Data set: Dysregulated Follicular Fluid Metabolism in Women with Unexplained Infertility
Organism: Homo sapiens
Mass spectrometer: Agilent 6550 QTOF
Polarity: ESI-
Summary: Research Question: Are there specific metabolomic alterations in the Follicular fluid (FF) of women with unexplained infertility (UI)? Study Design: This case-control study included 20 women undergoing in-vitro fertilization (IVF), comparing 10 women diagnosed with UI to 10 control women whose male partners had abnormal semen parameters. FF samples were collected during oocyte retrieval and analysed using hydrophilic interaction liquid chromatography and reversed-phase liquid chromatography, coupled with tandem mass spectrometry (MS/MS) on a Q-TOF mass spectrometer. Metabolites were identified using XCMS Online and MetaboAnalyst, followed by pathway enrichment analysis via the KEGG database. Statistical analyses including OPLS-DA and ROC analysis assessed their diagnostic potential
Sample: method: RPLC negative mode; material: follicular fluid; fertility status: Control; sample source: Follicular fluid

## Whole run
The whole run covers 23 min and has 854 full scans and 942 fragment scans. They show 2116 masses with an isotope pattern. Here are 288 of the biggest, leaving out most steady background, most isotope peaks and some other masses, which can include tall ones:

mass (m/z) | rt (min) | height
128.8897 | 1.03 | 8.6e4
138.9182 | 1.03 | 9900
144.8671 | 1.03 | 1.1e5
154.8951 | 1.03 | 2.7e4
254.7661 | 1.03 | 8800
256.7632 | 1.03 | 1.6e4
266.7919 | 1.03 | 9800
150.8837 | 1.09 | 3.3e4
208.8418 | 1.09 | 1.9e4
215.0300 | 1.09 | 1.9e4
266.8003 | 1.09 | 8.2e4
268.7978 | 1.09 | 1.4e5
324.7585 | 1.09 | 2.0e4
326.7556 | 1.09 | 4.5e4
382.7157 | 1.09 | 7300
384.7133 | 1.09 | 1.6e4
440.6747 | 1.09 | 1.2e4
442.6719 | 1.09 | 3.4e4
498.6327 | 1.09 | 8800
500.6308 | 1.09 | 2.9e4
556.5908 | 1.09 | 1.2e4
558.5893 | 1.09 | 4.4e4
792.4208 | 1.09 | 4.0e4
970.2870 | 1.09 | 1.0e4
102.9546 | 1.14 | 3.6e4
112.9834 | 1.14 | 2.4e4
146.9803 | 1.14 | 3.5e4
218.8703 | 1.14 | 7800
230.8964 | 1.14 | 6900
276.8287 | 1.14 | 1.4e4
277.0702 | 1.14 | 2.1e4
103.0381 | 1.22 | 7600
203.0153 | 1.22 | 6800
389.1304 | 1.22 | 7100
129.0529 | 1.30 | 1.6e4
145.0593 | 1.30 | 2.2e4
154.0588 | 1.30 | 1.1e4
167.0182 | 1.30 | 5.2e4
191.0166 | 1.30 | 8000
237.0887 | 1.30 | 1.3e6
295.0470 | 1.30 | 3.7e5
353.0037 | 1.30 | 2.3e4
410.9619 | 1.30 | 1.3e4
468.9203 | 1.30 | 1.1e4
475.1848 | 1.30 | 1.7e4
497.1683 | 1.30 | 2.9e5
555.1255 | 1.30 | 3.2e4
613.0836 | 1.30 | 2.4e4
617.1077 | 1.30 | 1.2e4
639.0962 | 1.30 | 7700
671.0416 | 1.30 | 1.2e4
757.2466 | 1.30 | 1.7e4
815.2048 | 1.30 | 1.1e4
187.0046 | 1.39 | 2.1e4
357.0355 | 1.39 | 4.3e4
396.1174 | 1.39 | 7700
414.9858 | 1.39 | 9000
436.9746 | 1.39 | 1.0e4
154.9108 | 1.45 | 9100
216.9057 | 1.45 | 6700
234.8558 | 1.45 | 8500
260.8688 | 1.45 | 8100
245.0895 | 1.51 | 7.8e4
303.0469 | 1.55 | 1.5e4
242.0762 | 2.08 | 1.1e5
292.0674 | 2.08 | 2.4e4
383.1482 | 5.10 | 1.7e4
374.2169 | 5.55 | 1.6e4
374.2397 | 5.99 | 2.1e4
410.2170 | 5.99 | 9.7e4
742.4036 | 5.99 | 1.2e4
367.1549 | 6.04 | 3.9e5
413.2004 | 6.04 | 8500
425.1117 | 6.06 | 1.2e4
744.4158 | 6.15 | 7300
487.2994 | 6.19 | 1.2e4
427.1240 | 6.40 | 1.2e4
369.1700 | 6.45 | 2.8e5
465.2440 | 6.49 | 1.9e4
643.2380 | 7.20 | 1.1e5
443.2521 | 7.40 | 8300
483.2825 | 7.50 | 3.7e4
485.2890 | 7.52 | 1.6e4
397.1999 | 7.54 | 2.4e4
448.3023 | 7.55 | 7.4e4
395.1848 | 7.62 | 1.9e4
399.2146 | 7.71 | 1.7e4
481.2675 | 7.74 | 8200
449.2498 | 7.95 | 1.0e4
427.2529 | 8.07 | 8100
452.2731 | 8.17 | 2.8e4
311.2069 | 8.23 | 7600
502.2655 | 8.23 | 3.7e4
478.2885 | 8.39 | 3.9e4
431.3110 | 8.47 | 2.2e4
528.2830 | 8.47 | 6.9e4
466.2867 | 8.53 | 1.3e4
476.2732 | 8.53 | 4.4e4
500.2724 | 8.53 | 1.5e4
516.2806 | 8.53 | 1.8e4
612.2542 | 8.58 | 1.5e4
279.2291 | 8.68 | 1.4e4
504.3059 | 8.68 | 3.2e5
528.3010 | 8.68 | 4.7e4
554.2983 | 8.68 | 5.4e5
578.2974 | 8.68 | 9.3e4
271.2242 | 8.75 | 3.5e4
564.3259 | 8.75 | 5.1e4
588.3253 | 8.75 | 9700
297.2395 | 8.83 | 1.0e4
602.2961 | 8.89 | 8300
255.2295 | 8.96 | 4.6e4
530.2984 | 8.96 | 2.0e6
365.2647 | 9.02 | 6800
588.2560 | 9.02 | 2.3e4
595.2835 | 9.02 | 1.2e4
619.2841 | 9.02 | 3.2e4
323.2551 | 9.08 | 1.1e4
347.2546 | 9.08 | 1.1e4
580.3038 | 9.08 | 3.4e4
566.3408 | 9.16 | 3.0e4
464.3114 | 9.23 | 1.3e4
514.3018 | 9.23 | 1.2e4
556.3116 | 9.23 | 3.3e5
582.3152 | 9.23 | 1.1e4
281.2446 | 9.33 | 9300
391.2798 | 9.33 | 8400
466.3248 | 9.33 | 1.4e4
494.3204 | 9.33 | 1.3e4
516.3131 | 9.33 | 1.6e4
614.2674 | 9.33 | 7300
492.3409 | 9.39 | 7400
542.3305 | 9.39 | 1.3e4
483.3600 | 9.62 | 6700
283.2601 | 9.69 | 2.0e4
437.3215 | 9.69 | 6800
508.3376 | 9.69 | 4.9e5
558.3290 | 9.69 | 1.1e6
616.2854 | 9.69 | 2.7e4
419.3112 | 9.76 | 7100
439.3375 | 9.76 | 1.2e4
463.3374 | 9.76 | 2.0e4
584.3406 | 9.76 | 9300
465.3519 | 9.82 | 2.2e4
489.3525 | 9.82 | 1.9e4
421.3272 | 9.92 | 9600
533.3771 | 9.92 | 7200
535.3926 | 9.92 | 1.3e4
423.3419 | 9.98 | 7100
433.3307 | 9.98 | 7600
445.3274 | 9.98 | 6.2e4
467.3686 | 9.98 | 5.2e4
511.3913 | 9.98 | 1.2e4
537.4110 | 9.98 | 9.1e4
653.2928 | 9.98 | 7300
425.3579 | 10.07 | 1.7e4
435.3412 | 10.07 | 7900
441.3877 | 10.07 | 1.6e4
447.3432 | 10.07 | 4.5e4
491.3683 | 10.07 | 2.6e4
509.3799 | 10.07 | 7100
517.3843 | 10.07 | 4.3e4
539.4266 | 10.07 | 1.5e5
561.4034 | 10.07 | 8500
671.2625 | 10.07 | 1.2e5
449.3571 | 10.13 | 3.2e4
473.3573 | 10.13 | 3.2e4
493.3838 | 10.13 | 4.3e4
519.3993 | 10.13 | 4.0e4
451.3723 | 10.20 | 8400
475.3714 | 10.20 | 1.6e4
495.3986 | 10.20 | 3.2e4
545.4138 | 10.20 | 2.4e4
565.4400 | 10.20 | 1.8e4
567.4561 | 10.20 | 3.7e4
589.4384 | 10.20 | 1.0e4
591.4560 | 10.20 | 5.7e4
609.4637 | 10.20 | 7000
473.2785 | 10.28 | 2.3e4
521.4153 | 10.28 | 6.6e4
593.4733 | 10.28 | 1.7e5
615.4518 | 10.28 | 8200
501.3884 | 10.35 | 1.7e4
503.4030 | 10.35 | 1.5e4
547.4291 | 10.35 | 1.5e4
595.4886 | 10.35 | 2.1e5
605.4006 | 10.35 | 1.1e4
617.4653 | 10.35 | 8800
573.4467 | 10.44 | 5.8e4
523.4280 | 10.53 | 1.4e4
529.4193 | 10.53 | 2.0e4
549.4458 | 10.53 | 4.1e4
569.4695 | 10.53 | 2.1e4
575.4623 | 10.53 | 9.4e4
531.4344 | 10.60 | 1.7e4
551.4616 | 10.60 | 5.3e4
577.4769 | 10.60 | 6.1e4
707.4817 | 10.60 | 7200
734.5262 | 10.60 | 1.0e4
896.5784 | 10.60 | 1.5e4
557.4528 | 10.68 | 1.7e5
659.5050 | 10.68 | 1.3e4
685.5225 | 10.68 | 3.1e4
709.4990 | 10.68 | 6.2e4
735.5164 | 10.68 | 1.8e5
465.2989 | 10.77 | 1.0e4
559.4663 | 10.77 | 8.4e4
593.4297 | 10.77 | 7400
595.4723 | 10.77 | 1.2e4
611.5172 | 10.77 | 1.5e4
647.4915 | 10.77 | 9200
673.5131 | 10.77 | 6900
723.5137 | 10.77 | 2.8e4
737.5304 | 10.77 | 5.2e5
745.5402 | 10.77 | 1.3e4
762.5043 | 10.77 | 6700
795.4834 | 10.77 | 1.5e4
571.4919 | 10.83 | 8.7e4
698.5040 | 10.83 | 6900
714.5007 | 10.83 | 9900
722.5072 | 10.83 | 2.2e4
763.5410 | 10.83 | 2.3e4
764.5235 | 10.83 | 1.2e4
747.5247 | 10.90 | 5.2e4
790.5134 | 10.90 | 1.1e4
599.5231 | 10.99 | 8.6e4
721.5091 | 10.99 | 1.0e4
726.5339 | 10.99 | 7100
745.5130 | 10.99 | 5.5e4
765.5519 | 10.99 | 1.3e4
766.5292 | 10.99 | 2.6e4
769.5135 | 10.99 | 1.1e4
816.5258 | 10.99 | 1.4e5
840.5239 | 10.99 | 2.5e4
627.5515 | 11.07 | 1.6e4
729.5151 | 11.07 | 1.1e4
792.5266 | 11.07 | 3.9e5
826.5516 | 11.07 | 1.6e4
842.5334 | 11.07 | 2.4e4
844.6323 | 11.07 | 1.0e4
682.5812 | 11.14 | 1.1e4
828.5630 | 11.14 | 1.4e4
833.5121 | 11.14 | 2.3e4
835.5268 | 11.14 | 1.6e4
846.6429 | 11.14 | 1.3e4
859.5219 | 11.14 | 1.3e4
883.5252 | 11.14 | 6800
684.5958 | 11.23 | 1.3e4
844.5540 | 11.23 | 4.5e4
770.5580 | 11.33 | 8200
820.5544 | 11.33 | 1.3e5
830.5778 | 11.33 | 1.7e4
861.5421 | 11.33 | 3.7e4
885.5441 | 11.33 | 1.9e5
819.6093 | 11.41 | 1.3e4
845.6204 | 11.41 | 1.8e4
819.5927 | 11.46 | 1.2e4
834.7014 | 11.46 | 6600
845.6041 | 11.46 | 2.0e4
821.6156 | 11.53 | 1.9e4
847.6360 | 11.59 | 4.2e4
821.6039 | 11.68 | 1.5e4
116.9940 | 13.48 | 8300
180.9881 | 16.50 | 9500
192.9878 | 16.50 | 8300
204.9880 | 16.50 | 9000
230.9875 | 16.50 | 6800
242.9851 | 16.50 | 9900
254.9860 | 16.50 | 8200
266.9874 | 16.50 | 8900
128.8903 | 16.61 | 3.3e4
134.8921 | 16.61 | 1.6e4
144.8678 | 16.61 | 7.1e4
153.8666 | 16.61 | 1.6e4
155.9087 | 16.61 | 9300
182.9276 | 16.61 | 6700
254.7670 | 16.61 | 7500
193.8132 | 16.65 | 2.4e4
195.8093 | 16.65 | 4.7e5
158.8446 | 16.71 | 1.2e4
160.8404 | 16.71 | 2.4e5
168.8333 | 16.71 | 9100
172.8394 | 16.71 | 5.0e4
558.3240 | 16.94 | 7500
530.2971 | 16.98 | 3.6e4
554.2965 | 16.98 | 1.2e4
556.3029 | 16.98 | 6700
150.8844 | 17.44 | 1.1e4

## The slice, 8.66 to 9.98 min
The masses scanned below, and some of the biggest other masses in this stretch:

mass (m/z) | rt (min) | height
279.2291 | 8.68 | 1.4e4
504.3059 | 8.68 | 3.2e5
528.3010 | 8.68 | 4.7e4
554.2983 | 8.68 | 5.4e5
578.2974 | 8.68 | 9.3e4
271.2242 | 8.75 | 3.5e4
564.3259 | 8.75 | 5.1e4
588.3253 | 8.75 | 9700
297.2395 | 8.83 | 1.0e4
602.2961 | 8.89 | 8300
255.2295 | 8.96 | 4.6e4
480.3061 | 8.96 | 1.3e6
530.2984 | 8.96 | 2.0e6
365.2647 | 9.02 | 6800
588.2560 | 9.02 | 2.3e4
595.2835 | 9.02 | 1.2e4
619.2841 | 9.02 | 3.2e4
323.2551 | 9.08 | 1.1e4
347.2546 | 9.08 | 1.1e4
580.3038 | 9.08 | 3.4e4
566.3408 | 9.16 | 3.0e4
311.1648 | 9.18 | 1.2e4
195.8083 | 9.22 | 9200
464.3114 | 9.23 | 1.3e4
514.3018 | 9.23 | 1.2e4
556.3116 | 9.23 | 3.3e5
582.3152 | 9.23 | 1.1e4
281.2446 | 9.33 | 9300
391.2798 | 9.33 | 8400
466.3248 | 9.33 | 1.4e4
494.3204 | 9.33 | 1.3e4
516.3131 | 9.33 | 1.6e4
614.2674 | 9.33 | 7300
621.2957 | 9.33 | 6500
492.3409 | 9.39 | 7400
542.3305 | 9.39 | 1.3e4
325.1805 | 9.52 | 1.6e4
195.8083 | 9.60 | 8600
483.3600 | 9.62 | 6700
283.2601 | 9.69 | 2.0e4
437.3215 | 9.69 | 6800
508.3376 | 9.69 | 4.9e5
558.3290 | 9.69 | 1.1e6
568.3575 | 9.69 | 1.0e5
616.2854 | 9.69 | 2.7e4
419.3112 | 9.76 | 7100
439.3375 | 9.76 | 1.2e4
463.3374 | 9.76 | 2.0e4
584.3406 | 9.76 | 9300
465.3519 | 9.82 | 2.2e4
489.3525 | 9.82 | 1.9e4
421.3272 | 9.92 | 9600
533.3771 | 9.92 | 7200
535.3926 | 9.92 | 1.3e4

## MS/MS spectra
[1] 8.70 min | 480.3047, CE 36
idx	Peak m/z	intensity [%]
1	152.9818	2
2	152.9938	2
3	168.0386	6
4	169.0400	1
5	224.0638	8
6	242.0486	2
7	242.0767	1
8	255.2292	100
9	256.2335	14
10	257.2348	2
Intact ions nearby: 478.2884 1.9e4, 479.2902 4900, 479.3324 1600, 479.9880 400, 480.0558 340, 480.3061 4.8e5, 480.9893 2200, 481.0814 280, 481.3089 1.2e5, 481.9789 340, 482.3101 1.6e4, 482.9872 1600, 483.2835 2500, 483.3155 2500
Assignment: Ion formula probably C23H47NO7P-. This scan alone may not settle the call. Much of the strong signal is not assigned to this ion.

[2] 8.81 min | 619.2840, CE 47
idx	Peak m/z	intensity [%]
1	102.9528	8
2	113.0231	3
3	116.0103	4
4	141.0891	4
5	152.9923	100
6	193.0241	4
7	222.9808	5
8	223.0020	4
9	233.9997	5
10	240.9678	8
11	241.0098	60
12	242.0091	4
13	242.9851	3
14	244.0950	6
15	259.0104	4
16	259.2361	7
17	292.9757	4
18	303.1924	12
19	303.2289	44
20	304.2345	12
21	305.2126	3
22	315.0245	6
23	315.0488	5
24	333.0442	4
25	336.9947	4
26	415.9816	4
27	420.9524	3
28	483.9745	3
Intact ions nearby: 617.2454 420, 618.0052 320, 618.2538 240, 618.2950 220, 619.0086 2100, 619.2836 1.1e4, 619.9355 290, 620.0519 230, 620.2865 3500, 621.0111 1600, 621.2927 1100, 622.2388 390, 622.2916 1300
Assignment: LPI 20:4, C29H49O12P, [M-H]-; lysophosphatidylinositol by its class-specific fragments.
Peak formulas, by exact mass:
241.0098 C6H10O8P-
303.1924 C19H27O3-
303.2289 C20H31O2-
315.0245 C12H12O8P-
315.0488 C16H11O7-

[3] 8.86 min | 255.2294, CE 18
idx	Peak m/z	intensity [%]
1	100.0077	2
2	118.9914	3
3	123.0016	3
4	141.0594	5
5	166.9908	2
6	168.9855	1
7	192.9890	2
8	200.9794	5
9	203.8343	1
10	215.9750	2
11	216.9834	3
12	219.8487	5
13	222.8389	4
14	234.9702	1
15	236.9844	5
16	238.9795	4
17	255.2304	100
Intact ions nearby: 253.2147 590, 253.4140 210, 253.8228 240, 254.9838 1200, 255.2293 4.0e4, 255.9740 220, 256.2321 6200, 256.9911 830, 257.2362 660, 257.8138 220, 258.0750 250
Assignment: Ion formula probably C16H31O2-. This scan alone may not settle the call.

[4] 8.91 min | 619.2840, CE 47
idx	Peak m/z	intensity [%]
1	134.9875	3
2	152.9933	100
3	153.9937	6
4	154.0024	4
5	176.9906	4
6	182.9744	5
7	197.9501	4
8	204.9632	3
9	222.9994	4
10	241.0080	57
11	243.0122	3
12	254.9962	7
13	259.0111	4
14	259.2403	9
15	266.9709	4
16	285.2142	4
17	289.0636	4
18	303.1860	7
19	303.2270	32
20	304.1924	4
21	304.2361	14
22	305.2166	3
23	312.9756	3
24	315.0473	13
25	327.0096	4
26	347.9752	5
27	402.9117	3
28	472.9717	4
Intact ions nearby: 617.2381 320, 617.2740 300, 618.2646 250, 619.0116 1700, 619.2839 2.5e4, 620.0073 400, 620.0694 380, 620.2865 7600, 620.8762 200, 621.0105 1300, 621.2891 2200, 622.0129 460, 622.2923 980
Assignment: Ion formula C29H48O12P-; adduct and structure open. Much of the strong signal is not assigned to this ion.

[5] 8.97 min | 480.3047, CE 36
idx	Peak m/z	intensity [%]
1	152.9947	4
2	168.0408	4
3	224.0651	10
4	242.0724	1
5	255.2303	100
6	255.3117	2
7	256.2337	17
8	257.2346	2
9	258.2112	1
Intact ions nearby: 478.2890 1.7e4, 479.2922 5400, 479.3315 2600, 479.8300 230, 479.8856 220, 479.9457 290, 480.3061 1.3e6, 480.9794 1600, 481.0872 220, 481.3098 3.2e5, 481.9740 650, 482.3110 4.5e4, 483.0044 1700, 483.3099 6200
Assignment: C23H47NO7P-; most likely C23H48NO7P as [M-H]-. No structure assigned. Likely class: Glycerophospholipids.
Peak formulas, by exact mass:
168.0408 C4H11NO4P-
255.2303 C16H31O2-

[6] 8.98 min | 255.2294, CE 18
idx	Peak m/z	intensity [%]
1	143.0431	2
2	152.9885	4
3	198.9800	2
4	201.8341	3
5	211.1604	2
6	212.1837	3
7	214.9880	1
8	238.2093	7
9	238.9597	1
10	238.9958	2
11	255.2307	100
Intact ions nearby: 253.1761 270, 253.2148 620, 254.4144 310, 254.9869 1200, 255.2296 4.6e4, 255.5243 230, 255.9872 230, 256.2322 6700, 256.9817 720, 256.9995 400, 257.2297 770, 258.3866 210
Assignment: Comes out with scan 5, whose fragments include this mass, so it may be a piece formed before the scan. From this scan alone: Ion formula probably C16H31O2-. May be an in-source fragment.

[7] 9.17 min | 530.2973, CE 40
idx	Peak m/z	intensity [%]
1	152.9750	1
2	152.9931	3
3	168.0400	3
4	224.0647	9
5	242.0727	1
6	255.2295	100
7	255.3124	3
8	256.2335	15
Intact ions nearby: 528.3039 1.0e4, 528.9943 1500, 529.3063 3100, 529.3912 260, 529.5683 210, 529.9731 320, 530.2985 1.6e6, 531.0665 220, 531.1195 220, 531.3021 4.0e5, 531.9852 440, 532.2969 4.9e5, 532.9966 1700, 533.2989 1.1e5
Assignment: Ion formula probably C24H50ClNO7P-. This ion alone may not settle the call.
Peak formulas, by exact mass:
255.2295 C16H31O2-

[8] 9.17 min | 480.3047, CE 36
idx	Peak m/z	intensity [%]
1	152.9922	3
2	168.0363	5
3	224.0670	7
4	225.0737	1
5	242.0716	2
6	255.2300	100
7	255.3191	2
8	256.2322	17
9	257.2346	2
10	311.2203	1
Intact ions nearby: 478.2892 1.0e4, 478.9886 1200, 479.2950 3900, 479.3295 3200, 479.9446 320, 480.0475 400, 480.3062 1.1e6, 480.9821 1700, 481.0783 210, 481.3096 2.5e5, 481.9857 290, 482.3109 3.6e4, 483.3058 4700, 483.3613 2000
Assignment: C23H47NO7P-; most likely C23H48NO7P as [M-H]-. No structure assigned.
Peak formulas, by exact mass:
224.0670 C7H15NO5P-
255.2300 C16H31O2-

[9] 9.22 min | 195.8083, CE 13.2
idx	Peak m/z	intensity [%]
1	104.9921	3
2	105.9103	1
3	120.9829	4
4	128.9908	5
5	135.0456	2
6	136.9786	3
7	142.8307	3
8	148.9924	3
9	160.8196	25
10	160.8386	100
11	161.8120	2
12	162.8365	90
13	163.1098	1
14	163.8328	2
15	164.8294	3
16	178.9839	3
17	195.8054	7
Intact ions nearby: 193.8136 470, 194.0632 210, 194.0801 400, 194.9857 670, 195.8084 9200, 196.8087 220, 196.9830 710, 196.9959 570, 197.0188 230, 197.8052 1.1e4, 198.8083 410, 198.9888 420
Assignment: Likely inorganic or metal-containing ion.

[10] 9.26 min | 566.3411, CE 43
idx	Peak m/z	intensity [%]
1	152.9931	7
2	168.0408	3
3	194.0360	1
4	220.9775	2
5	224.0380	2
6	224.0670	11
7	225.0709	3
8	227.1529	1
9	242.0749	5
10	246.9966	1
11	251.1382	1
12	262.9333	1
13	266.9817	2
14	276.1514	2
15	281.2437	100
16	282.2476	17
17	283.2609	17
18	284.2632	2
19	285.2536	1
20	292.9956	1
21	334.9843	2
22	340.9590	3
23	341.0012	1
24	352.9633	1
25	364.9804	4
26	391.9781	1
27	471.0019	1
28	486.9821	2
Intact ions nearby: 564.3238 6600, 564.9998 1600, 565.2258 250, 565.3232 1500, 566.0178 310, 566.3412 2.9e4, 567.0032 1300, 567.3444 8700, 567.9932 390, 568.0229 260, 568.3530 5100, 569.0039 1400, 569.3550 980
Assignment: Ion formula probably C27H53NO9P-. This scan alone may not settle the call. Much of the strong signal is not assigned to this ion.

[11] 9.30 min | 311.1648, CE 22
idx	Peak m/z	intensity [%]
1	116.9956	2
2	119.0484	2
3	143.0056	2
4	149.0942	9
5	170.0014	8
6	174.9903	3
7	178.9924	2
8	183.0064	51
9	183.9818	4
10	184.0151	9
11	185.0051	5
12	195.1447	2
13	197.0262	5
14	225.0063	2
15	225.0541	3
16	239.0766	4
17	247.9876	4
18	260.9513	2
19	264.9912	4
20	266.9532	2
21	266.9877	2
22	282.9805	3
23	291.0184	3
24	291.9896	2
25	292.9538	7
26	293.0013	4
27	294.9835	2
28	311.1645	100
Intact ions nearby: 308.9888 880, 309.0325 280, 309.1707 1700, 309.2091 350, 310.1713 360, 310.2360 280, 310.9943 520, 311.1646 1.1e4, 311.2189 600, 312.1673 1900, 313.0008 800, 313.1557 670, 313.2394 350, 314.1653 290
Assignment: Ion formula C17H27O3S-; adduct and structure open. This scan alone may not settle the call.

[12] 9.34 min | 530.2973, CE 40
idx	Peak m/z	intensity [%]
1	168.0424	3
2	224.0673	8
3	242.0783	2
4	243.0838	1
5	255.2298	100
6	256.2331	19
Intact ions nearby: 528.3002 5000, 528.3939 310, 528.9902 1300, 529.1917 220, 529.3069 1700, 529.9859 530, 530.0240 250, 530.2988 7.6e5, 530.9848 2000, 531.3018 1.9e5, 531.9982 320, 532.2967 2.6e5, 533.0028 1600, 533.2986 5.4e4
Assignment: C24H50ClNO7P-; most likely C24H50NO7P as [M+Cl]-. No structure assigned. This ion alone may not settle the call.
Peak formulas, by exact mass:
255.2298 C16H31O2-

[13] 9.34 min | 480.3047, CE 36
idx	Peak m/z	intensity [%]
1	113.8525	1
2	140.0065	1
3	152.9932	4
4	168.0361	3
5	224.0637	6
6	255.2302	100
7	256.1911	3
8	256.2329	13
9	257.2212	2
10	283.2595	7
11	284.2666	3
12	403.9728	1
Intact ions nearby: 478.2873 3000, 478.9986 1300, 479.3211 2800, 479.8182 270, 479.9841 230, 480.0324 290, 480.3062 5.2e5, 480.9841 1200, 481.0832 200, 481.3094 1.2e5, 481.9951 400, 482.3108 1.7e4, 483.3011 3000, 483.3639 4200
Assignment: C23H47NO7P-; most likely C23H48NO7P as [M-H]-. No structure assigned.
Structure candidates for C23H48NO7P [M-H]-, most likely first:
0.26 CCCCCCCCCCCCCCCC(=O)OCC(O)COP(=O)(O)OCCN(C)C
0.05 CCCCCCCCCCCCCCCC(=O)OC(COCC)COP(=O)(O)OCCN
0.69 something else
Peak formulas, by exact mass:
255.2302 C16H31O2-

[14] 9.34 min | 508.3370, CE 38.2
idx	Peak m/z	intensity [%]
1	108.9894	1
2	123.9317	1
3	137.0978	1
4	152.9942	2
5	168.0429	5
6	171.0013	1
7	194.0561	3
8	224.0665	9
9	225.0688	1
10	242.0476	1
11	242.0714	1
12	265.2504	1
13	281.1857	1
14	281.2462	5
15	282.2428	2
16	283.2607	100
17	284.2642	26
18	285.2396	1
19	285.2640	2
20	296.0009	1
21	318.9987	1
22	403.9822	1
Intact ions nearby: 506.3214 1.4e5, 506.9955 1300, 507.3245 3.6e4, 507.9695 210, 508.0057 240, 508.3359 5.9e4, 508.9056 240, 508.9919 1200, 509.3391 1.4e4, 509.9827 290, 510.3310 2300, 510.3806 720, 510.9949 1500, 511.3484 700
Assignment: Tentatively CCCCCCCCCCCCCCCCCC(=O)OCC(O)COP(=O)(O)OCCN(C)C or a related isomer (C25H52NO7P, [M-H]-).
Structure candidates for C25H52NO7P [M-H]-, most likely first:
0.29 CCCCCCCCCCCCCCCCCC(=O)OCC(O)COP(=O)(O)OCCN(C)C
0.71 something else
Peak formulas, by exact mass:
224.0665 C7H15NO5P-
281.2462 C18H33O2-
283.2607 C18H35O2-

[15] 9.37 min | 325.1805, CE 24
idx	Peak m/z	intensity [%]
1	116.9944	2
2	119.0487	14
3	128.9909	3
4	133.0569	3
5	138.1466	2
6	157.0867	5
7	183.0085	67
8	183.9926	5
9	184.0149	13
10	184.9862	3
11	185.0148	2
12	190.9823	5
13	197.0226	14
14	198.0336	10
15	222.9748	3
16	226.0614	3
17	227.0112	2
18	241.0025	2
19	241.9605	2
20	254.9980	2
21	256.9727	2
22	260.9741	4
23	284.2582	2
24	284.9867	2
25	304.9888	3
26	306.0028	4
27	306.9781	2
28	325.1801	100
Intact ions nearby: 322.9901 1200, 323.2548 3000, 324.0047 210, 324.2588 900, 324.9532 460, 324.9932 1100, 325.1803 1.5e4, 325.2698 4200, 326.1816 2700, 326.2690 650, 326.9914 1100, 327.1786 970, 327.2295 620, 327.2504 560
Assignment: Ion formula C18H29O3S-; adduct and structure open. This scan alone may not settle the call.

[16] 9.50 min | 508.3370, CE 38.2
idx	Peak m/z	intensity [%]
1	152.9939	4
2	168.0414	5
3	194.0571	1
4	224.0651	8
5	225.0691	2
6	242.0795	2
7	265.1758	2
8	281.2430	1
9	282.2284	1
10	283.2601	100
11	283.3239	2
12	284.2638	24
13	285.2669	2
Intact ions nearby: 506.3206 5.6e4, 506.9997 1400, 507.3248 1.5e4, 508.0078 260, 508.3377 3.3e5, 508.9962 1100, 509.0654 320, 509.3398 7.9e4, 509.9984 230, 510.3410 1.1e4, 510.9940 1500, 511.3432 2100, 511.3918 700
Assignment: Ion formula C25H51NO7P-; adduct and structure open. This ion alone may not settle the call.

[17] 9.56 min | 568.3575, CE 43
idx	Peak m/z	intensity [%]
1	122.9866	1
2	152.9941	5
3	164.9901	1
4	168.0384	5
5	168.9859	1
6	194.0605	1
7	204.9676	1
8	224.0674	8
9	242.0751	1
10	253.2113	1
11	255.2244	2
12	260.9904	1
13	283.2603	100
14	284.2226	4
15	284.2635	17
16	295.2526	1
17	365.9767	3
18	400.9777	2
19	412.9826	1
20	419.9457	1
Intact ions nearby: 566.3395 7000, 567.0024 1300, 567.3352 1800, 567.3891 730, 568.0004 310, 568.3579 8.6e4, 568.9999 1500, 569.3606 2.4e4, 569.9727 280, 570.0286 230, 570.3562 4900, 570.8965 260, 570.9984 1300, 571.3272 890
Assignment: Lipid LPC 18:0 (C26H54NO7P, [M+HCOO]-); chains and positions are not fixed.
Peak formulas, by exact mass:
152.9941 C3H6O5P-
224.0674 C7H15NO5P-
283.2603 C18H35O2-

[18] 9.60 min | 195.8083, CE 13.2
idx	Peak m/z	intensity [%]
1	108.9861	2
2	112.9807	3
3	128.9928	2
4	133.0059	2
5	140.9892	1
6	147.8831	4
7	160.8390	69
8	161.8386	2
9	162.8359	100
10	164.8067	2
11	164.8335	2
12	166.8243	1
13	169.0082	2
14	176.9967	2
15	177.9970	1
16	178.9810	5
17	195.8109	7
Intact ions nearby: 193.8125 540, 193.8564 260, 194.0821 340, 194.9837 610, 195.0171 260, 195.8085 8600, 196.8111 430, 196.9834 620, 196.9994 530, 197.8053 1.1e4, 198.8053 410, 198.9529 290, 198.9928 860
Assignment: Likely inorganic or metal-containing ion.

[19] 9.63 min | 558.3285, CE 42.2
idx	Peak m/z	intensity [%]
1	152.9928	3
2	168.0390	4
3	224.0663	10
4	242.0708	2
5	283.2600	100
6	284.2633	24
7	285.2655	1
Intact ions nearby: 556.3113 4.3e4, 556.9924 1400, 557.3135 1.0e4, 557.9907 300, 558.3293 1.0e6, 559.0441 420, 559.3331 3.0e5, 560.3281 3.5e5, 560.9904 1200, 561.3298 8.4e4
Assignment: Appears at about the same time as scan 17, and together they fit one molecule, C26H54NO7P, as [M+HCOO]- there and [M+Cl]- here. From this scan alone: Formula candidates: C34H44N3O4- 0.10. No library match.

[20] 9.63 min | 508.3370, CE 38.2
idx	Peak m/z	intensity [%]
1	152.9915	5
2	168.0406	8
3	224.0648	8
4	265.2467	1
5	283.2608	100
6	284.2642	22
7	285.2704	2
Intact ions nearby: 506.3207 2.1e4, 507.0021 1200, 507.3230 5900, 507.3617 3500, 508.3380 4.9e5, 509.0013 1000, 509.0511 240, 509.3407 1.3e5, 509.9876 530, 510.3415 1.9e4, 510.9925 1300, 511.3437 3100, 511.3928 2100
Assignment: Tentatively CCCCCCCCCCCCCCCCCC(=O)OCC(O)COP(=O)(O)OCCN(C)C or a related isomer (C25H52NO7P, [M-H]-).
Structure candidates for C25H52NO7P [M-H]-, most likely first:
0.30 CCCCCCCCCCCCCCCCCC(=O)OCC(O)COP(=O)(O)OCCN(C)C
0.70 something else
Peak formulas, by exact mass:
283.2608 C18H35O2-

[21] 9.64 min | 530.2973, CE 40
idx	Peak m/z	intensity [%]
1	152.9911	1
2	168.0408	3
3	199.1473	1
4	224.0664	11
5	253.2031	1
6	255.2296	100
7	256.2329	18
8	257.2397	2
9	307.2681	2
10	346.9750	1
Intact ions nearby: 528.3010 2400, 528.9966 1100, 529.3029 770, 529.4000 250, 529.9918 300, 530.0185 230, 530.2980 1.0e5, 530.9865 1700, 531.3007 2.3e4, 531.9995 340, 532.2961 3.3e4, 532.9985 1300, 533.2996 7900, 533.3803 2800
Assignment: Formula candidates: C23H50NO8P2- 0.33; C24H50ClNO7P- 0.11. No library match.

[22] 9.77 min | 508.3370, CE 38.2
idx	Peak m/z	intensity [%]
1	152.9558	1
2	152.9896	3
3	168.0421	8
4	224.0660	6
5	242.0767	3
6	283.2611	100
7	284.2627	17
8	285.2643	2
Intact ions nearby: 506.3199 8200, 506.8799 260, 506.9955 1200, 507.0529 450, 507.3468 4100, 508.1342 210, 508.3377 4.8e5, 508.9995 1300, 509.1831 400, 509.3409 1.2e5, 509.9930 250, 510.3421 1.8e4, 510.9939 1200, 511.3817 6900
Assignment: Tentatively CCCCCCCCCCCCCCCCCC(=O)OCC(O)COP(=O)(O)OCCN(C)C or a related isomer (C25H52NO7P, [M-H]-). Likely class: Glycerophospholipids.
Structure candidates for C25H52NO7P [M-H]-, most likely first:
0.30 CCCCCCCCCCCCCCCCCC(=O)OCC(O)COP(=O)(O)OCCN(C)C
0.70 something else
Peak formulas, by exact mass:
168.0421 C4H11NO4P-
283.2611 C18H35O2-

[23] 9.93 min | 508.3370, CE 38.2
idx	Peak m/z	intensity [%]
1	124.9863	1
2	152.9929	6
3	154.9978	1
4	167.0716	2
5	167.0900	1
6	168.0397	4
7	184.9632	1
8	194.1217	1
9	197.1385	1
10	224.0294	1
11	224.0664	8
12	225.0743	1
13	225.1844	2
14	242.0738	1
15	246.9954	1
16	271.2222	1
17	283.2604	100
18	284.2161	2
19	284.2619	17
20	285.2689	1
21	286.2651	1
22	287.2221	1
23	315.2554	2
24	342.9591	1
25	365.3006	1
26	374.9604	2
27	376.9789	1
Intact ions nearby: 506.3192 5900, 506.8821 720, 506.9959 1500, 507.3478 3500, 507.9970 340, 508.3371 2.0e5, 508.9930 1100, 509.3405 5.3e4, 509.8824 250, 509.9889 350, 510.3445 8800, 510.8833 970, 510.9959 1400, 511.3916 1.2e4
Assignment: Ion formula probably C25H51NO7P-. This ion alone may not settle the call.
Peak formulas, by exact mass:
224.0664 C7H15NO5P-
283.2604 C18H35O2-

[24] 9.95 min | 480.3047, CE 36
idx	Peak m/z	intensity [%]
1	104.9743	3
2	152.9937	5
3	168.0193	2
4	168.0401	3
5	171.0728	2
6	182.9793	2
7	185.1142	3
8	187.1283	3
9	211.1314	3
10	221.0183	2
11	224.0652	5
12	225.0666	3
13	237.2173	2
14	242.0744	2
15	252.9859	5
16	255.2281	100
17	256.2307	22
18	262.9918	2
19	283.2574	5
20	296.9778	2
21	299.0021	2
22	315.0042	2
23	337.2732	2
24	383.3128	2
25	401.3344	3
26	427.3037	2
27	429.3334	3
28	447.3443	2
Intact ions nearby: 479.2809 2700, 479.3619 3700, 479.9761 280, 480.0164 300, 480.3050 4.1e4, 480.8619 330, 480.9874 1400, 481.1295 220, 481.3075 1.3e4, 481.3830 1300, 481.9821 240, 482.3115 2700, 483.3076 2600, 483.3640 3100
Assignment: Ion formula probably C23H47NO7P-. Much of the strong signal is not assigned to this ion.

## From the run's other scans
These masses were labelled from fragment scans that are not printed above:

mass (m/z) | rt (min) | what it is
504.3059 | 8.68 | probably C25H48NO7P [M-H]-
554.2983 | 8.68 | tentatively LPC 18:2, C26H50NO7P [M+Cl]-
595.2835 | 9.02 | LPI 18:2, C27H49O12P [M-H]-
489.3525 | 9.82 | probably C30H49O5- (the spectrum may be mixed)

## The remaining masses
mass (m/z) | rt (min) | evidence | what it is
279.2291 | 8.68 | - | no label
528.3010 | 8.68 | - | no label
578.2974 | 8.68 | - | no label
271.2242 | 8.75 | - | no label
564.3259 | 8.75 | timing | probably [M+HCOO]- of the molecule that gives 554.2983 (tentatively LPC 18:2)
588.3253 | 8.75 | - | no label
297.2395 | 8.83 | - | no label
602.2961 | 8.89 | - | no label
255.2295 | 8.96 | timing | probably an in-source fragment of the molecule that gives 530.2984 (C24H50NO7P)
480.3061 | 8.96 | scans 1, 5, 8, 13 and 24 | probably C23H48NO7P [M-H]-
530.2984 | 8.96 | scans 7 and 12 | probably C24H50NO7P [M+Cl]-
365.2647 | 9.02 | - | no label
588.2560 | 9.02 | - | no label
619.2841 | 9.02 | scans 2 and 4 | LPI 20:4, C29H49O12P [M-H]-
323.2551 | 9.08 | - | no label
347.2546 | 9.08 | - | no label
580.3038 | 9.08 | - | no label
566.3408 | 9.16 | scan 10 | tentatively C27H53NO9P- (the spectrum may be mixed)
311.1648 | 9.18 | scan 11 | probably C17H27O3S-
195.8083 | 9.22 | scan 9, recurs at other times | probably an inorganic or metal-containing ion (perhaps background, or a peak's tail)
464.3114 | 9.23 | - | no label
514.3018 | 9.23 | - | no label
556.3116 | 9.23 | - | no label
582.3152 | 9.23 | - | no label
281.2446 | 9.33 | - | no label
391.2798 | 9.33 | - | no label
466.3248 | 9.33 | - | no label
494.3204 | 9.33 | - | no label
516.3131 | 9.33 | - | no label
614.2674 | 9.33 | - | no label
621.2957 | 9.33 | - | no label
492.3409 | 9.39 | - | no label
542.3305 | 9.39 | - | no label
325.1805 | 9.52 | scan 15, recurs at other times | probably C18H29O3S- (perhaps background, or a peak's tail)
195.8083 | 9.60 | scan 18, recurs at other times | probably an inorganic or metal-containing ion (perhaps background, or a peak's tail)
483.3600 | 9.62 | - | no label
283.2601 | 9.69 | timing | probably an in-source fragment of the molecule that gives 568.3575 (LPC 18:0)
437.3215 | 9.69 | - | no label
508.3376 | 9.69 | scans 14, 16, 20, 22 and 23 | tentatively CCCCCCCCCCCCCCCCCC(=O)OCC(O)COP(=O)(O)OCCN(C)C or an isomer, C25H52NO7P [M-H]-
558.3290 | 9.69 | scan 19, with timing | probably [M+Cl]- of the molecule that gives 568.3575 (LPC 18:0)
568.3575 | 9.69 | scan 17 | LPC 18:0, C26H54NO7P [M+HCOO]-
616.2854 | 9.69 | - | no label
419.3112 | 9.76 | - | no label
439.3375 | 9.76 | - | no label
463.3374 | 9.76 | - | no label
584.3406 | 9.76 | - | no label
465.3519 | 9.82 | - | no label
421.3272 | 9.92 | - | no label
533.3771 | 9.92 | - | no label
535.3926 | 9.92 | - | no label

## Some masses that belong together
- At 8.68 min, 2 masses probably come from one molecule, tentatively LPC 18:2 (C26H50NO7P): 554.2983 [M+Cl]- and 564.3259 [M+HCOO]-.
- At 8.96 min, 2 masses probably come from one molecule, C24H50NO7P: 530.2984 [M+Cl]- and 255.2295 fragment.
- At 9.69 min, 3 masses probably come from one molecule, LPC 18:0 (C26H54NO7P): 568.3575 [M+HCOO]-, 558.3290 [M+Cl]- and 283.2601 fragment.